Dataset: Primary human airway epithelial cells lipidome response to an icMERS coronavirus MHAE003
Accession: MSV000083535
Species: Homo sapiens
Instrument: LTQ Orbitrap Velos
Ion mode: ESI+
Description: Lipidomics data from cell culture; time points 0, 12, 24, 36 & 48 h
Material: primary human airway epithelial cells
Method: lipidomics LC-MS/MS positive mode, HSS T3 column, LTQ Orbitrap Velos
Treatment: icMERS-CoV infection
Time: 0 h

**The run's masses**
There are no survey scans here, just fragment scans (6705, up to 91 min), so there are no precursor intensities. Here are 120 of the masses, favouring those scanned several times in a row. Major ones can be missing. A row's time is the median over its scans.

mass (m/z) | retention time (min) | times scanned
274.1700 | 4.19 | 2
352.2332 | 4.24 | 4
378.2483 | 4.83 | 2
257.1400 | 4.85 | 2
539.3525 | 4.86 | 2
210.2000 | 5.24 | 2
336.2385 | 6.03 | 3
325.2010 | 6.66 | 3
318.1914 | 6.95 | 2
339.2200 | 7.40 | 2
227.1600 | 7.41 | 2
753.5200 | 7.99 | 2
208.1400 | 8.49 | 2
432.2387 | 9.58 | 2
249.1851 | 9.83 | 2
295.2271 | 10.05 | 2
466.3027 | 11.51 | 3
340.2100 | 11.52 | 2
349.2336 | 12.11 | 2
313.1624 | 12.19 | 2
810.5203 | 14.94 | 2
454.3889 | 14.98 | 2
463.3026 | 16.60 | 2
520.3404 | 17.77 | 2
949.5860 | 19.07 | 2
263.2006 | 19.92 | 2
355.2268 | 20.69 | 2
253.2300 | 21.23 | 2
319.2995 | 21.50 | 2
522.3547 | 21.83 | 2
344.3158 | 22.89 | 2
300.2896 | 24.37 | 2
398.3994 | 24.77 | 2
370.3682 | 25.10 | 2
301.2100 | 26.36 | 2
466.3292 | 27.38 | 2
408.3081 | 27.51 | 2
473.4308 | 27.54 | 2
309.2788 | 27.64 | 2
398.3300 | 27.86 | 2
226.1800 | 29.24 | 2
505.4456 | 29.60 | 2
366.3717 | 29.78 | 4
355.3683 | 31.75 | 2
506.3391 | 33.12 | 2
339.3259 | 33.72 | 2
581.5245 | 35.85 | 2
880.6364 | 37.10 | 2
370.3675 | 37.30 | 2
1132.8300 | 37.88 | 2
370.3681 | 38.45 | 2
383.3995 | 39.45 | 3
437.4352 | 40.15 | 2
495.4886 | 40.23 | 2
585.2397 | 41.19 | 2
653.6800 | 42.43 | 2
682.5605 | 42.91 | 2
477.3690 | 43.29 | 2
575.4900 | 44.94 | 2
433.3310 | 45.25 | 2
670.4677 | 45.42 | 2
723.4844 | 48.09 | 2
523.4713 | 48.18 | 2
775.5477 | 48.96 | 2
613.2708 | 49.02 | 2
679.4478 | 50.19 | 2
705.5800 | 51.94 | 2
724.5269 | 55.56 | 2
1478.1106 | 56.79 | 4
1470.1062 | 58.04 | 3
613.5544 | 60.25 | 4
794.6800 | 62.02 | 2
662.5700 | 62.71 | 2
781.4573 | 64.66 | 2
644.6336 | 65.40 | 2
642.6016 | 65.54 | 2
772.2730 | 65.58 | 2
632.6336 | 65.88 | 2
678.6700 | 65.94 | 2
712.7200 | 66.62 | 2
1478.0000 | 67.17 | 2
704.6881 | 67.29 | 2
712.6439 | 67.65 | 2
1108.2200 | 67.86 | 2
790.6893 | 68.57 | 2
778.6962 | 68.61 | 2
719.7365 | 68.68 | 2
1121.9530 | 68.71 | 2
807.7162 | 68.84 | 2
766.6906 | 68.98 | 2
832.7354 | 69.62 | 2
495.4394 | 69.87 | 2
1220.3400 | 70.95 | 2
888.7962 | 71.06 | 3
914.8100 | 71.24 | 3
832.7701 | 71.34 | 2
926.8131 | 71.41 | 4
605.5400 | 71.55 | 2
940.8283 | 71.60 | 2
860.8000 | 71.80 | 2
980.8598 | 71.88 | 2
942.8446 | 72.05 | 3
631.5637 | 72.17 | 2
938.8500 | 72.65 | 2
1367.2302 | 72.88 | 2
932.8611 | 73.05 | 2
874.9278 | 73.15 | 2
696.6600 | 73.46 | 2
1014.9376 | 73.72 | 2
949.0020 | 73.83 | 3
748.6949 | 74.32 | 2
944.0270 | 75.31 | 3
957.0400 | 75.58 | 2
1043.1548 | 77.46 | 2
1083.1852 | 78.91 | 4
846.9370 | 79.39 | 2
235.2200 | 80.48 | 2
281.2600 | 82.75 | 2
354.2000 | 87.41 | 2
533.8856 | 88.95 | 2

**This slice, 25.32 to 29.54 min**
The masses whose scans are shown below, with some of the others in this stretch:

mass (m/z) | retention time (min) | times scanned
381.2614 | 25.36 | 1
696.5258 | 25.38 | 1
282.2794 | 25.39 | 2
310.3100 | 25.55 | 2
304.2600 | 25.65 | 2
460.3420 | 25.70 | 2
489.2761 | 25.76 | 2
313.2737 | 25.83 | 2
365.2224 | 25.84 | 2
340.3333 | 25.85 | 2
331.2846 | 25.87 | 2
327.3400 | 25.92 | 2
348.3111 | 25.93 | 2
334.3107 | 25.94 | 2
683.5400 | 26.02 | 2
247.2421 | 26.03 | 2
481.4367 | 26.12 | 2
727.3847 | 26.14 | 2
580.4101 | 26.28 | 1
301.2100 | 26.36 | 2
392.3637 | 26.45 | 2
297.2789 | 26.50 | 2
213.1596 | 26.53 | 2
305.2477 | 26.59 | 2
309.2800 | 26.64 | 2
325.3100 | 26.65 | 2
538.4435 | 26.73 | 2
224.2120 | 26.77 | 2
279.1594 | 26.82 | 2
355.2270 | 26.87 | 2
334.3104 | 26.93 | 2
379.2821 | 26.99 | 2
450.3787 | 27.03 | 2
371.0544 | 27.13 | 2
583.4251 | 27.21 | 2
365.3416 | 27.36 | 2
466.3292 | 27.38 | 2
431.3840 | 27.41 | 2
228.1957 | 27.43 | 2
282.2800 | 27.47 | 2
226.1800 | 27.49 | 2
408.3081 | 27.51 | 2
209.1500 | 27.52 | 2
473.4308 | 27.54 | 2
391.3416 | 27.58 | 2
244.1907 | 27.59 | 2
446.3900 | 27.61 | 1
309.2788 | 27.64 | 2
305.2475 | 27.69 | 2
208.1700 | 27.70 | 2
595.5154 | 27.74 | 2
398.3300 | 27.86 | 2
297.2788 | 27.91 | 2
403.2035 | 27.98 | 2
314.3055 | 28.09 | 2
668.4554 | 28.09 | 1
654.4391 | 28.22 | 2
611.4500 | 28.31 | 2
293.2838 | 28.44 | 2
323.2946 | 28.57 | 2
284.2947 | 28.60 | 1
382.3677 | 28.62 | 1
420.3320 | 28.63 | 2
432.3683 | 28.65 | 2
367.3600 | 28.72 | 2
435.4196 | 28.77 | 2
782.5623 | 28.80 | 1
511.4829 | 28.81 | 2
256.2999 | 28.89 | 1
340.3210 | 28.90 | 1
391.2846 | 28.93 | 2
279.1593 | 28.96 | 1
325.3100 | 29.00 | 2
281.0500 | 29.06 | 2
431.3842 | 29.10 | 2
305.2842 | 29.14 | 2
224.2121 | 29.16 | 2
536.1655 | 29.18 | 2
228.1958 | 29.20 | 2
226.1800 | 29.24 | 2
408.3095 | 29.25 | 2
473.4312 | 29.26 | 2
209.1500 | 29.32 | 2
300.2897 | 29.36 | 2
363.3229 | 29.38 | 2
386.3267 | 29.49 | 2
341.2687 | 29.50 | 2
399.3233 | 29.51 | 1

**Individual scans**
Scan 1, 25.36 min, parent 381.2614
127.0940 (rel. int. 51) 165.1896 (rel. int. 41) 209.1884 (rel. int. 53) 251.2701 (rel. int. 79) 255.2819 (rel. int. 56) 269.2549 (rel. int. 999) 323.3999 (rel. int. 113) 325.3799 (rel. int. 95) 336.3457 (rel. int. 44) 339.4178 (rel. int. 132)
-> Tentative composition C20H38NaO5+. A better scan would help confirm this. Some main peaks are unassigned, so the spectrum may be mixed.

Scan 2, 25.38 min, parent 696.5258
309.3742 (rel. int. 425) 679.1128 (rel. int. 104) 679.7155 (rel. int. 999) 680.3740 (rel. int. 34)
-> Tentative composition C36H74NO11+. A better scan would help confirm this. Some main peaks are unassigned, so the spectrum may be mixed.

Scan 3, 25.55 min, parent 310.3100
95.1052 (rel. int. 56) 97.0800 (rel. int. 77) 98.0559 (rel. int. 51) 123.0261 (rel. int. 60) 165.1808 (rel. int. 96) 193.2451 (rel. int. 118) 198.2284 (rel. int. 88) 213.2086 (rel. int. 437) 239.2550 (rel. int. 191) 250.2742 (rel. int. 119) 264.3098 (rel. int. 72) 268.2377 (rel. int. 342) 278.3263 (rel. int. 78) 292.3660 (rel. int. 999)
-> Tentative composition C20H40NO+.

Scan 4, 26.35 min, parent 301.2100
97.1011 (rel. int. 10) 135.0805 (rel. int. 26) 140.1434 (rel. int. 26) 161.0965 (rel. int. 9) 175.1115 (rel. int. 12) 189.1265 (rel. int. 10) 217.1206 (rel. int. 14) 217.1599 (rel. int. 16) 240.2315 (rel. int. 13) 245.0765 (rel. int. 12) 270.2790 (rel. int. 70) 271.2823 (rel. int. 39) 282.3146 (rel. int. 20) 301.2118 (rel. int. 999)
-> Small ions: 140.1434 C9H18N+, 97.1011 C7H13+.

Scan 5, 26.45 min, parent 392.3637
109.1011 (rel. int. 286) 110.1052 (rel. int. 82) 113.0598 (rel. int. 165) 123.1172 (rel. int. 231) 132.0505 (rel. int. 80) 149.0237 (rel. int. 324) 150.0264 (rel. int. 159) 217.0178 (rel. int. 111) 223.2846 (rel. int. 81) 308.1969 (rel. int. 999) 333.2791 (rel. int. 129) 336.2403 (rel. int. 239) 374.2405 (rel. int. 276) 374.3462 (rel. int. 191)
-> Small ions: 123.1172 C9H15+, 109.1011 C8H13+.

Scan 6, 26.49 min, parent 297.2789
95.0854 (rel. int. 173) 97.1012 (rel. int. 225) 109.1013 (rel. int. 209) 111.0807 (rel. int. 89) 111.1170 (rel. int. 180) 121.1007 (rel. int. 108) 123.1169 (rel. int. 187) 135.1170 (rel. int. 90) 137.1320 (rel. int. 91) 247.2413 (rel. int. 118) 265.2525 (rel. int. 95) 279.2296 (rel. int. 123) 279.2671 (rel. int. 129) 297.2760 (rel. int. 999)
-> Precursor loses CH4O to 265.2525. Small ions: 123.1169 C9H15+, 111.1170 C8H15+, 109.1013 C8H13+, 97.1012 C7H13+, 95.0854 C7H11+.

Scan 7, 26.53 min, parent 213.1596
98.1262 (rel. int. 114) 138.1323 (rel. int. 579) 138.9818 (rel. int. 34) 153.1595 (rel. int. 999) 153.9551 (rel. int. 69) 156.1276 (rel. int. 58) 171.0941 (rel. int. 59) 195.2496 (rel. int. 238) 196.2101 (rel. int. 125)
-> Ion formula C11H21N2O2+; adduct and structure open. A better scan would help confirm this. Some main peaks are unassigned, so the spectrum may be mixed.

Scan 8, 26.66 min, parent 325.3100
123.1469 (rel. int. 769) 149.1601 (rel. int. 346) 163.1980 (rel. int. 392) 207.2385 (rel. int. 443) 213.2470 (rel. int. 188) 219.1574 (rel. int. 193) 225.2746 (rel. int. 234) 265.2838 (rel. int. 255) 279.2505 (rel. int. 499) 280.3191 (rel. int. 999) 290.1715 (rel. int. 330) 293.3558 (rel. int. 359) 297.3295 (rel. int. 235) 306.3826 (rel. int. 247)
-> Ion formula C21H41O2+; adduct and structure open. A better scan would help confirm this. Some main peaks are unassigned, so the spectrum may be mixed.

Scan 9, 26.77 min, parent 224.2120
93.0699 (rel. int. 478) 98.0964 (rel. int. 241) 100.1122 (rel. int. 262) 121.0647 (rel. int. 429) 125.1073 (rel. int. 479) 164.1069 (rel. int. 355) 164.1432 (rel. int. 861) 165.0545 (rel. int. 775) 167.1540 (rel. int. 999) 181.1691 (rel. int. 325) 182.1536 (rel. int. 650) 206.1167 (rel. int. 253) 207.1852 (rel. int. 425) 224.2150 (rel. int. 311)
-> Likely formula C13H25N3 ([M+H]+, ion C13H26N3+). A better scan would help confirm this. (p = 0.81).
Assigned peaks:
- m/z 207.1852 C13H23N2+ (NH3 lost)
- m/z 181.1691 C11H21N2+ (C2H5N lost)
- m/z 167.1540 C10H19N2+ (C3H7N lost)
- m/z 164.1432 C11H18N+ (C2H8N2 lost)
- m/z 125.1073 C7H13N2+ (C6H13N lost)
- m/z 100.1122 C6H14N+
- m/z 98.0964 C6H12N+
- m/z 93.0699 C7H9+

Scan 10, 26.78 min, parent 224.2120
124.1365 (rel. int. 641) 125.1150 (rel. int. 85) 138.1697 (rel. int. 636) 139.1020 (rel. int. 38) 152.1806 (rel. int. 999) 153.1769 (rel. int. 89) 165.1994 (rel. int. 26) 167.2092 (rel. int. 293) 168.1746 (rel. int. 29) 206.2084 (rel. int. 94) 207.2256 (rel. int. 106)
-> Ion formula C13H26N3+; adduct and structure open. A better scan would help confirm this. Some main peaks are unassigned, so the spectrum may be mixed.

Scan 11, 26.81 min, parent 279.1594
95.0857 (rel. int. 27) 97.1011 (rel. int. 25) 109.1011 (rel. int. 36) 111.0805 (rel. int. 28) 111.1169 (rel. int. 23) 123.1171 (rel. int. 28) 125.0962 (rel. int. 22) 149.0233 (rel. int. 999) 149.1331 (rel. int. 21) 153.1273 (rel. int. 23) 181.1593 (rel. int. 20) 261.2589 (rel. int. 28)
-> [M+H]+ of C16H22O4; a weak lead is Dibutyl phthalate, CCCCOC(=O)c1ccccc1C(=O)OCCCC or something close to it. (p = 0.50). Likely class: Benzene and substituted derivatives.
Assigned peaks:
- m/z 149.0233 C8H5O3+

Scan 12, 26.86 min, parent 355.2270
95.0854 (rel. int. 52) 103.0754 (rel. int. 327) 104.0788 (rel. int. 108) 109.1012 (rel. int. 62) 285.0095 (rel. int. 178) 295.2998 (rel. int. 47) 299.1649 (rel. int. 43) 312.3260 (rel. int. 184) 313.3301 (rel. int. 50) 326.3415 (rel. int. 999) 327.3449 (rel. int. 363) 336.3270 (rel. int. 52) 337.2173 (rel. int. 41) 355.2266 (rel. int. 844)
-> Tentative composition C23H31O3+. A better scan would help confirm this.

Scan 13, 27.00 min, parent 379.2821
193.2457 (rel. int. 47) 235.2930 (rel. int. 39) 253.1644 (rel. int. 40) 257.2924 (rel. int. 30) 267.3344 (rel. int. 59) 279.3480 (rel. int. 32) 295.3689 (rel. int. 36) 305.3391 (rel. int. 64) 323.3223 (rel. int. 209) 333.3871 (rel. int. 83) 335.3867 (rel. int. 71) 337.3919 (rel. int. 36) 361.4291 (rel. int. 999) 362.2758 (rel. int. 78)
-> Ion formula C21H40NaO4+; adduct and structure open. Another ion of the same compound would help confirm this. Some main peaks are unassigned, so the spectrum may be mixed.

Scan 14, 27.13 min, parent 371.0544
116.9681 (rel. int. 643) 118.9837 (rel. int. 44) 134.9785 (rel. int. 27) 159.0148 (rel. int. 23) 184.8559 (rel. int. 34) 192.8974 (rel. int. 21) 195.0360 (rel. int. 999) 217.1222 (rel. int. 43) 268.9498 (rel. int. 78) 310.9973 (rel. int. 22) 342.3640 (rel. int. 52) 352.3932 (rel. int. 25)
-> Reads as metal adduct ion. (p = 0.78)

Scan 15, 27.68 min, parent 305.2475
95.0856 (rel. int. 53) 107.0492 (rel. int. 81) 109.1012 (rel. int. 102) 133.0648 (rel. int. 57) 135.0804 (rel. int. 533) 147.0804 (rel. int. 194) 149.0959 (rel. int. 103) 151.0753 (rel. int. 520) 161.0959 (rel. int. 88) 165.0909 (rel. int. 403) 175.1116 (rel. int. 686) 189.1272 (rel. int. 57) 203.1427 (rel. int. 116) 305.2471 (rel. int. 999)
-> Ion formula C20H33O2+; adduct and structure open. (p = 1.00).
Assigned peaks:
- m/z 305.2471 C20H33O2+ (precursor)
- m/z 203.1427 C14H19O+
- m/z 189.1272 C13H17O+
- m/z 175.1116 C12H15O+
- m/z 165.0909 C10H13O2+
- m/z 161.0959 C11H13O+
- m/z 151.0753 C9H11O2+
- m/z 149.0959 C10H13O+
- m/z 147.0804 C10H11O+
- m/z 135.0804 C9H11O+
- m/z 133.0648 C9H9O+
- m/z 109.1012 C8H13+
- m/z 107.0492 C7H7O+
- m/z 95.0856 C7H11+

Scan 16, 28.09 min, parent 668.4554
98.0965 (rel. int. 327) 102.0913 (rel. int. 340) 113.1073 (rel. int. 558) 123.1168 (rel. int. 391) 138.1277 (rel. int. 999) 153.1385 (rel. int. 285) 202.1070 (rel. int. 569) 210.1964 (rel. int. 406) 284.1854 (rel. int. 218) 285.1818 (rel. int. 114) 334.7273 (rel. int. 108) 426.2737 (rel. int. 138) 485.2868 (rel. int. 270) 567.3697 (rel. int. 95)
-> Small ions: 153.1385 C9H17N2+, 138.1277 C9H16N+, 123.1168 C9H15+, 113.1073 C6H13N2+, 98.0965 C6H12N+.

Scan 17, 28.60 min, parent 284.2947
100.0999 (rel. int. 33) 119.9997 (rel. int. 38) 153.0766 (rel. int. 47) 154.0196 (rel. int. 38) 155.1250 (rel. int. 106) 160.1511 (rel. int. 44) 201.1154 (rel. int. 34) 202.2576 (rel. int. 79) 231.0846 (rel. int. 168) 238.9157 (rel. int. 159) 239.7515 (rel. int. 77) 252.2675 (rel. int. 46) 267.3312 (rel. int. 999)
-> Ion formula C18H38NO+; adduct and structure open. Some main peaks are unassigned, so the spectrum may be mixed.

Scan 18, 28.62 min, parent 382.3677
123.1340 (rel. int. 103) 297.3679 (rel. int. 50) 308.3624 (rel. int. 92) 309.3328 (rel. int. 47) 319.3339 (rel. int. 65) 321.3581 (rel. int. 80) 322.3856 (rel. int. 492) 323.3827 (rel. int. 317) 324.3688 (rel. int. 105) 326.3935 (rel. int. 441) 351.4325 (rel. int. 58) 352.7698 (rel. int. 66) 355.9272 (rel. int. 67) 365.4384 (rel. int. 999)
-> Tentative composition C24H48NO2+. A better scan would help confirm this. Some main peaks are unassigned, so the spectrum may be mixed.

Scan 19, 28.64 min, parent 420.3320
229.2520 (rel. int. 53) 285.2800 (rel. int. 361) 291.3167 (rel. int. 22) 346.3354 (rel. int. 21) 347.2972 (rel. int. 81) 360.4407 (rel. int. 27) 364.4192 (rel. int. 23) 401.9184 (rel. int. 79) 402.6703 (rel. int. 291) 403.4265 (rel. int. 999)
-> Tentative composition C22H46NO6+. A better scan would help confirm this. Some main peaks are unassigned, so the spectrum may be mixed.

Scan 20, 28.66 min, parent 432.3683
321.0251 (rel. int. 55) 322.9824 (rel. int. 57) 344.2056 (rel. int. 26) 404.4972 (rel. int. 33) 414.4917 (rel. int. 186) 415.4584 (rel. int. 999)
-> Tentative composition C24H50NO5+. A better scan would help confirm this. Some main peaks are unassigned, so the spectrum may be mixed.

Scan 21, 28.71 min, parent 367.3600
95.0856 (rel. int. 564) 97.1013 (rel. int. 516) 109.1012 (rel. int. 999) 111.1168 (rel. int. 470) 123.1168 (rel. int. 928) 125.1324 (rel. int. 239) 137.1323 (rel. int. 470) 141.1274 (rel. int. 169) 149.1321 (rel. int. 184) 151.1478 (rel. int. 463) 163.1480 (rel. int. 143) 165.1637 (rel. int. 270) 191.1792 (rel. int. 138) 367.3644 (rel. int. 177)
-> Small ions: 165.1637 C12H21+, 163.1480 C12H19+, 151.1478 C11H19+, 149.1321 C11H17+, 137.1323 C10H17+, 125.1324 C9H17+, 123.1168 C9H15+, 111.1168 C8H15+, 109.1012 C8H13+, 97.1013 C7H13+, 95.0856 C7H11+.

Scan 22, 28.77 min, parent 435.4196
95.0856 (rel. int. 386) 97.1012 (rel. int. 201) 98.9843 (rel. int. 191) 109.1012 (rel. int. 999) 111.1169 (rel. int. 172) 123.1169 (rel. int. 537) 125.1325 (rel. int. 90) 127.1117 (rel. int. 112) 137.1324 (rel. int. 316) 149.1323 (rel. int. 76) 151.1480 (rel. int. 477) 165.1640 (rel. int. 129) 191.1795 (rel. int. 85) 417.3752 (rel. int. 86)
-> Small ions: 165.1640 C12H21+, 151.1480 C11H19+, 149.1323 C11H17+, 137.1324 C10H17+, 125.1325 C9H17+, 123.1169 C9H15+, 111.1169 C8H15+, 109.1012 C8H13+, 97.1012 C7H13+, 95.0856 C7H11+. Tentative formulas, best first: C29H55O2+, score 0.47.

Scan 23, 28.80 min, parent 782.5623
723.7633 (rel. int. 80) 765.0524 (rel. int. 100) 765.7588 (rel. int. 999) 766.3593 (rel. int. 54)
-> Tentative composition C44H81NO8P+. A better scan would help confirm this. Some main peaks are unassigned, so the spectrum may be mixed.

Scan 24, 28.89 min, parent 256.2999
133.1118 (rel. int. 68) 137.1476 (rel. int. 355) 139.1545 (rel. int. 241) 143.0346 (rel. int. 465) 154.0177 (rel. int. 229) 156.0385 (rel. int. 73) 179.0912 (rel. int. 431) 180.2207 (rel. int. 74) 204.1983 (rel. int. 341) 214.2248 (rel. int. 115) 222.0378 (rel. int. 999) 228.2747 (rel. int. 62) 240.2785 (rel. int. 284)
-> Tentative composition C17H38N+. Some main peaks are unassigned, so the spectrum may be mixed.

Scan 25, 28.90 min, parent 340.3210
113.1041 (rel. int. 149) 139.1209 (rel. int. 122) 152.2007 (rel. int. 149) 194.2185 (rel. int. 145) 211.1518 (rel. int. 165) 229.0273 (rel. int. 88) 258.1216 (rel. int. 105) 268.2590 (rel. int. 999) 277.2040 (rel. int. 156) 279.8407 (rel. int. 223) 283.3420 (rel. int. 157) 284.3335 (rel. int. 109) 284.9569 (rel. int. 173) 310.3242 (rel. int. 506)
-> Tentative composition C21H42NO2+. Some main peaks are unassigned, so the spectrum may be mixed.

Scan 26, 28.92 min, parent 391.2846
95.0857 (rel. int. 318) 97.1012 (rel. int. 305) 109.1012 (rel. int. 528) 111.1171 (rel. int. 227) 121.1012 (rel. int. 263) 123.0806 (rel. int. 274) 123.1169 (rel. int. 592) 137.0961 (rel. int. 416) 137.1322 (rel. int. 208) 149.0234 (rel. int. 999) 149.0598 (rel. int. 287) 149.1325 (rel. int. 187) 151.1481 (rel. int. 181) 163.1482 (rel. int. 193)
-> Likely formula C24H38O4 ([M+H]+, ion C24H39O4+). A better scan would help confirm this. (p = 0.83).
Assigned peaks:
- m/z 163.1482 C12H19+
- m/z 151.1481 C11H19+
- m/z 149.1325 C11H17+
- m/z 149.0598 C9H9O2+
- m/z 149.0234 C8H5O3+
- m/z 137.1322 C10H17+
- m/z 137.0961 C9H13O+
- m/z 123.1169 C9H15+
- m/z 123.0806 C8H11O+
- m/z 121.1012 C9H13+
- m/z 111.1171 C8H15+
- m/z 109.1012 C8H13+
- m/z 97.1012 C7H13+
- m/z 95.0857 C7H11+

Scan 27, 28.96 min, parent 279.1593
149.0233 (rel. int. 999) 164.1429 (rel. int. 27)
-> [M+H]+ of C16H22O4; a weak lead is Dibutyl phthalate, CCCCOC(=O)c1ccccc1C(=O)OCCCC or something close to it. (p = 0.52).
Assigned peaks:
- m/z 149.0233 C8H5O3+

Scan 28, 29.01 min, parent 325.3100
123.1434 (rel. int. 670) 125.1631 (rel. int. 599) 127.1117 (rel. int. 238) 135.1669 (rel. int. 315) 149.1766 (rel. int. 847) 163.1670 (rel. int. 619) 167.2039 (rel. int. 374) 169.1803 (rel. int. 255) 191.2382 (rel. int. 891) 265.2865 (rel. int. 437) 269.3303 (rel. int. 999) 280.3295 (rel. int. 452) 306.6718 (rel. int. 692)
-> Ion formula C21H41O2+; adduct and structure open. A better scan would help confirm this. Some main peaks are unassigned, so the spectrum may be mixed.

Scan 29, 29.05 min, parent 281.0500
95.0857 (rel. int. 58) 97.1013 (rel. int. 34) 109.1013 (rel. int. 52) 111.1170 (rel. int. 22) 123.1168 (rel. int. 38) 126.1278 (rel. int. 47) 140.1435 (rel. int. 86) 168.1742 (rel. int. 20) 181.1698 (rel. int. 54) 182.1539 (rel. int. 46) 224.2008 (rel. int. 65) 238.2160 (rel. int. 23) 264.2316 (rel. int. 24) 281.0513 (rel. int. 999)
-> Small ions: 95.0857 C7H11+.

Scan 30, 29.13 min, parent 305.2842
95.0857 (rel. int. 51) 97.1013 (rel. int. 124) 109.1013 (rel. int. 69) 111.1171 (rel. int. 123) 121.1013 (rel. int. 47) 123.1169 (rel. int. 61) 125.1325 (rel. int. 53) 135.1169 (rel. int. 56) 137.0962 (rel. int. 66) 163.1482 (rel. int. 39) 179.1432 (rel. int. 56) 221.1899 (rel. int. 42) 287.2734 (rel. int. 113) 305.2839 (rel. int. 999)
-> Ion formula C21H37O+; adduct and structure open. (p = 0.97).
Assigned peaks:
- m/z 305.2839 C21H37O+ (precursor)
- m/z 287.2734 C21H35+ (H2O lost)
- m/z 221.1899 C15H25O+ (C6H12 lost)
- m/z 179.1432 C12H19O+
- m/z 163.1482 C12H19+
- m/z 137.0962 C9H13O+
- m/z 135.1169 C10H15+
- m/z 125.1325 C9H17+
- m/z 123.1169 C9H15+
- m/z 121.1013 C9H13+
- m/z 111.1171 C8H15+
- m/z 109.1013 C8H13+
- m/z 97.1013 C7H13+
- m/z 95.0857 C7H11+

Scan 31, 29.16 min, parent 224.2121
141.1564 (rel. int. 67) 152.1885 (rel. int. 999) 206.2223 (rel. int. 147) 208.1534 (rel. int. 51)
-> Ion formula C13H26N3+; adduct and structure open. A better scan would help confirm this. Some main peaks are unassigned, so the spectrum may be mixed.

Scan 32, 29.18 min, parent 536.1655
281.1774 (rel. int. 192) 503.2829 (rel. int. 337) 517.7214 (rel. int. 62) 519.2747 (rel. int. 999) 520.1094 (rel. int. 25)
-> Reads as siloxane background ion. A better scan would help confirm this. (p = 0.93)

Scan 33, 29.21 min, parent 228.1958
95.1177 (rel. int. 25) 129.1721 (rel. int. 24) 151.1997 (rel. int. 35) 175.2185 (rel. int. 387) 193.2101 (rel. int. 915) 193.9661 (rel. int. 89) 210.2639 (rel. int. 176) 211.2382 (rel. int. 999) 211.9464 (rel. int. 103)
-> Tentative composition C13H26NO2+. A better scan would help confirm this. Some main peaks are unassigned, so the spectrum may be mixed.

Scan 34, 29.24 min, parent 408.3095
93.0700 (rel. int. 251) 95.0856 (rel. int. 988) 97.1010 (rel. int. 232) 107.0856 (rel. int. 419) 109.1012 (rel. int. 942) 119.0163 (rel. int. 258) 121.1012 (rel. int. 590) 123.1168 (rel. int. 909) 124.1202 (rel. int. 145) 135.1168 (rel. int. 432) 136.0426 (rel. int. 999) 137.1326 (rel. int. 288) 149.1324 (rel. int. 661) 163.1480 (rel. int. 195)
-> Small ions: 163.1480 C12H19+, 149.1324 C11H17+, 137.1326 C10H17+, 135.1168 C10H15+, 123.1168 C9H15+, 121.1012 C9H13+, 109.1012 C8H13+, 107.0856 C8H11+, 97.1010 C7H13+, 95.0856 C7H11+, 93.0700 C7H9+.

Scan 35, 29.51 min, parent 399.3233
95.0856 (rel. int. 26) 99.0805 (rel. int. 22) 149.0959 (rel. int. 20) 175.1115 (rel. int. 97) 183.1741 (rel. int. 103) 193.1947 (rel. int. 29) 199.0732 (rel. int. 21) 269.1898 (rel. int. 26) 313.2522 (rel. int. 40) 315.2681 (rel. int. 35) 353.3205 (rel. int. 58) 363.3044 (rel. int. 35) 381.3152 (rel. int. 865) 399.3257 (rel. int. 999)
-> Tentative composition C27H43O2+. (p = 0.80).
Assigned peaks:
- m/z 399.3257 C27H43O2+ (precursor)
- m/z 381.3152 C27H41O+ (H2O lost)
- m/z 363.3044 C27H39+ (2 H2O lost)
- m/z 353.3205 C26H41+ (CH2O2 lost)
- m/z 315.2681 C22H35O+ (C5H8O lost)
- m/z 313.2522 C22H33O+ (C5H10O lost)
- m/z 183.1741 C12H23O+
- m/z 175.1115 C12H15O+

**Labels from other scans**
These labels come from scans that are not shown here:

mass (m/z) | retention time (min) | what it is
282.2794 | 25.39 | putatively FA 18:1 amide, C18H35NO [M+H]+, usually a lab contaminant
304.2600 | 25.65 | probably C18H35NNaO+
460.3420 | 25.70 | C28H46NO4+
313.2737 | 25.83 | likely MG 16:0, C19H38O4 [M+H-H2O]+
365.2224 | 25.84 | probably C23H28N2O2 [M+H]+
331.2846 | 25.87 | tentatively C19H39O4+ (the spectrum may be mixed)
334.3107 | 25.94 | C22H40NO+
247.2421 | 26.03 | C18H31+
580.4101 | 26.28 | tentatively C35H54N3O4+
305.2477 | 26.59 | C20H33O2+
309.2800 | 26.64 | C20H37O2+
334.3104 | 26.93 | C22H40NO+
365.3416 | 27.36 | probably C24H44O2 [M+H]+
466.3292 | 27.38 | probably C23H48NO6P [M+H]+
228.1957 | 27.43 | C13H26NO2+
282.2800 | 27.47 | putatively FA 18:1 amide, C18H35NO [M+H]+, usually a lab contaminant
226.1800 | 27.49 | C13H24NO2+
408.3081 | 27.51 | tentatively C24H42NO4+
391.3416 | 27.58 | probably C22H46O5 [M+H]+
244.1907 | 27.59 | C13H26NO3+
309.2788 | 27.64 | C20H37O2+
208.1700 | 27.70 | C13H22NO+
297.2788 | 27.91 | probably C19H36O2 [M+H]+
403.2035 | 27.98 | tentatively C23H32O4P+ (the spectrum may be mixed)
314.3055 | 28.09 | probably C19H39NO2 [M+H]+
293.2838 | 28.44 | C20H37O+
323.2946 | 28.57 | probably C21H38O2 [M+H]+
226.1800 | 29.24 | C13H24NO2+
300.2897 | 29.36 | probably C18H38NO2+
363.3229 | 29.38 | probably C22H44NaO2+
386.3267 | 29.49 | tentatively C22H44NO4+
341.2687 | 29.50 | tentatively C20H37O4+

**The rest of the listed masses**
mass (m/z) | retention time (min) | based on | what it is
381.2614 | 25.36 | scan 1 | tentatively C20H38NaO5+ (the spectrum may be mixed)
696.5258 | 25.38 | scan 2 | tentatively C36H74NO11+ (the spectrum may be mixed)
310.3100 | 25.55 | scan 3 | tentatively C20H40NO+
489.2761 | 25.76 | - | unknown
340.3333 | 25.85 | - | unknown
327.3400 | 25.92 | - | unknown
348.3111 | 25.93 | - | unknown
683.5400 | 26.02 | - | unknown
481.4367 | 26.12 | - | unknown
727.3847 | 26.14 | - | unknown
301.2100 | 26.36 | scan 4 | unknown
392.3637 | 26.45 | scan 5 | unknown
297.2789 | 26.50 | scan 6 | unknown
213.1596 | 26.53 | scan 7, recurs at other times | probably C11H21N2O2+ (the spectrum may be mixed) (perhaps background, or a peak's tail)
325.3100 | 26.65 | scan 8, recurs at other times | probably C21H41O2+ (the spectrum may be mixed) (perhaps background, or a peak's tail)
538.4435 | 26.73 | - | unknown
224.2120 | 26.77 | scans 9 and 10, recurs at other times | probably C13H25N3 [M+H]+ (perhaps background, or a peak's tail)
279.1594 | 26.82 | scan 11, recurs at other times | tentatively Dibutyl phthalate or an isomer, C16H22O4 [M+H]+, usually a lab contaminant (perhaps background, or a peak's tail)
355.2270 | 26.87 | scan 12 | tentatively C23H31O3+
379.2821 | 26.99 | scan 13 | probably C21H40NaO4+ (the spectrum may be mixed)
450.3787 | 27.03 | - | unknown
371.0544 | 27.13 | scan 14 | probably a metal adduct ion
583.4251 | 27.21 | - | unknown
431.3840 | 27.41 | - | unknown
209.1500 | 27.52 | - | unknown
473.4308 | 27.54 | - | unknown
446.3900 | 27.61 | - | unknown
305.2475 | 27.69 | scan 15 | C20H33O2+
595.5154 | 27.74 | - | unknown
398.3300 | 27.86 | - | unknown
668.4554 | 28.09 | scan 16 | unknown
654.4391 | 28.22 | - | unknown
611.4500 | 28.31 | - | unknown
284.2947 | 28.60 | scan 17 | probably C18H38NO+ (the spectrum may be mixed)
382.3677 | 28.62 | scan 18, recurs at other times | tentatively C24H48NO2+ (the spectrum may be mixed) (perhaps background, or a peak's tail)
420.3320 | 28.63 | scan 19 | tentatively C22H46NO6+ (the spectrum may be mixed)
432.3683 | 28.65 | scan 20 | tentatively C24H50NO5+ (the spectrum may be mixed)
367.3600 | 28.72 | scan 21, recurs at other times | unknown (perhaps background, or a peak's tail)
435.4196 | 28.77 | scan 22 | unknown
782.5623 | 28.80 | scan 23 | tentatively C44H81NO8P+ (the spectrum may be mixed)
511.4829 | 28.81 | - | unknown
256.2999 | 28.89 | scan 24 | tentatively C17H38N+ (the spectrum may be mixed)
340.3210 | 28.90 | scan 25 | tentatively C21H42NO2+ (the spectrum may be mixed)
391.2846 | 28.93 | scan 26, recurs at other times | probably C24H38O4 [M+H]+ (perhaps background, or a peak's tail)
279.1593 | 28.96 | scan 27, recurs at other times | tentatively Dibutyl phthalate or an isomer, C16H22O4 [M+H]+, usually a lab contaminant (perhaps background, or a peak's tail)
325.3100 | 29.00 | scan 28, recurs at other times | probably C21H41O2+ (the spectrum may be mixed) (perhaps background, or a peak's tail)
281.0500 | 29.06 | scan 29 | unknown
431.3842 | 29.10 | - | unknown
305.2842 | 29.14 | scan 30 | C21H37O+
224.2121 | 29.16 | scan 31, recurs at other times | probably C13H26N3+ (the spectrum may be mixed) (perhaps background, or a peak's tail)
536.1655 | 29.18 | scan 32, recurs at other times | probably a siloxane background ion (perhaps background, or a peak's tail)
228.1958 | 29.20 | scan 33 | tentatively C13H26NO2+ (the spectrum may be mixed)
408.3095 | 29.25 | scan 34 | unknown
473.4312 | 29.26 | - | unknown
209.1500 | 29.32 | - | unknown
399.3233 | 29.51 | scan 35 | tentatively C27H43O2+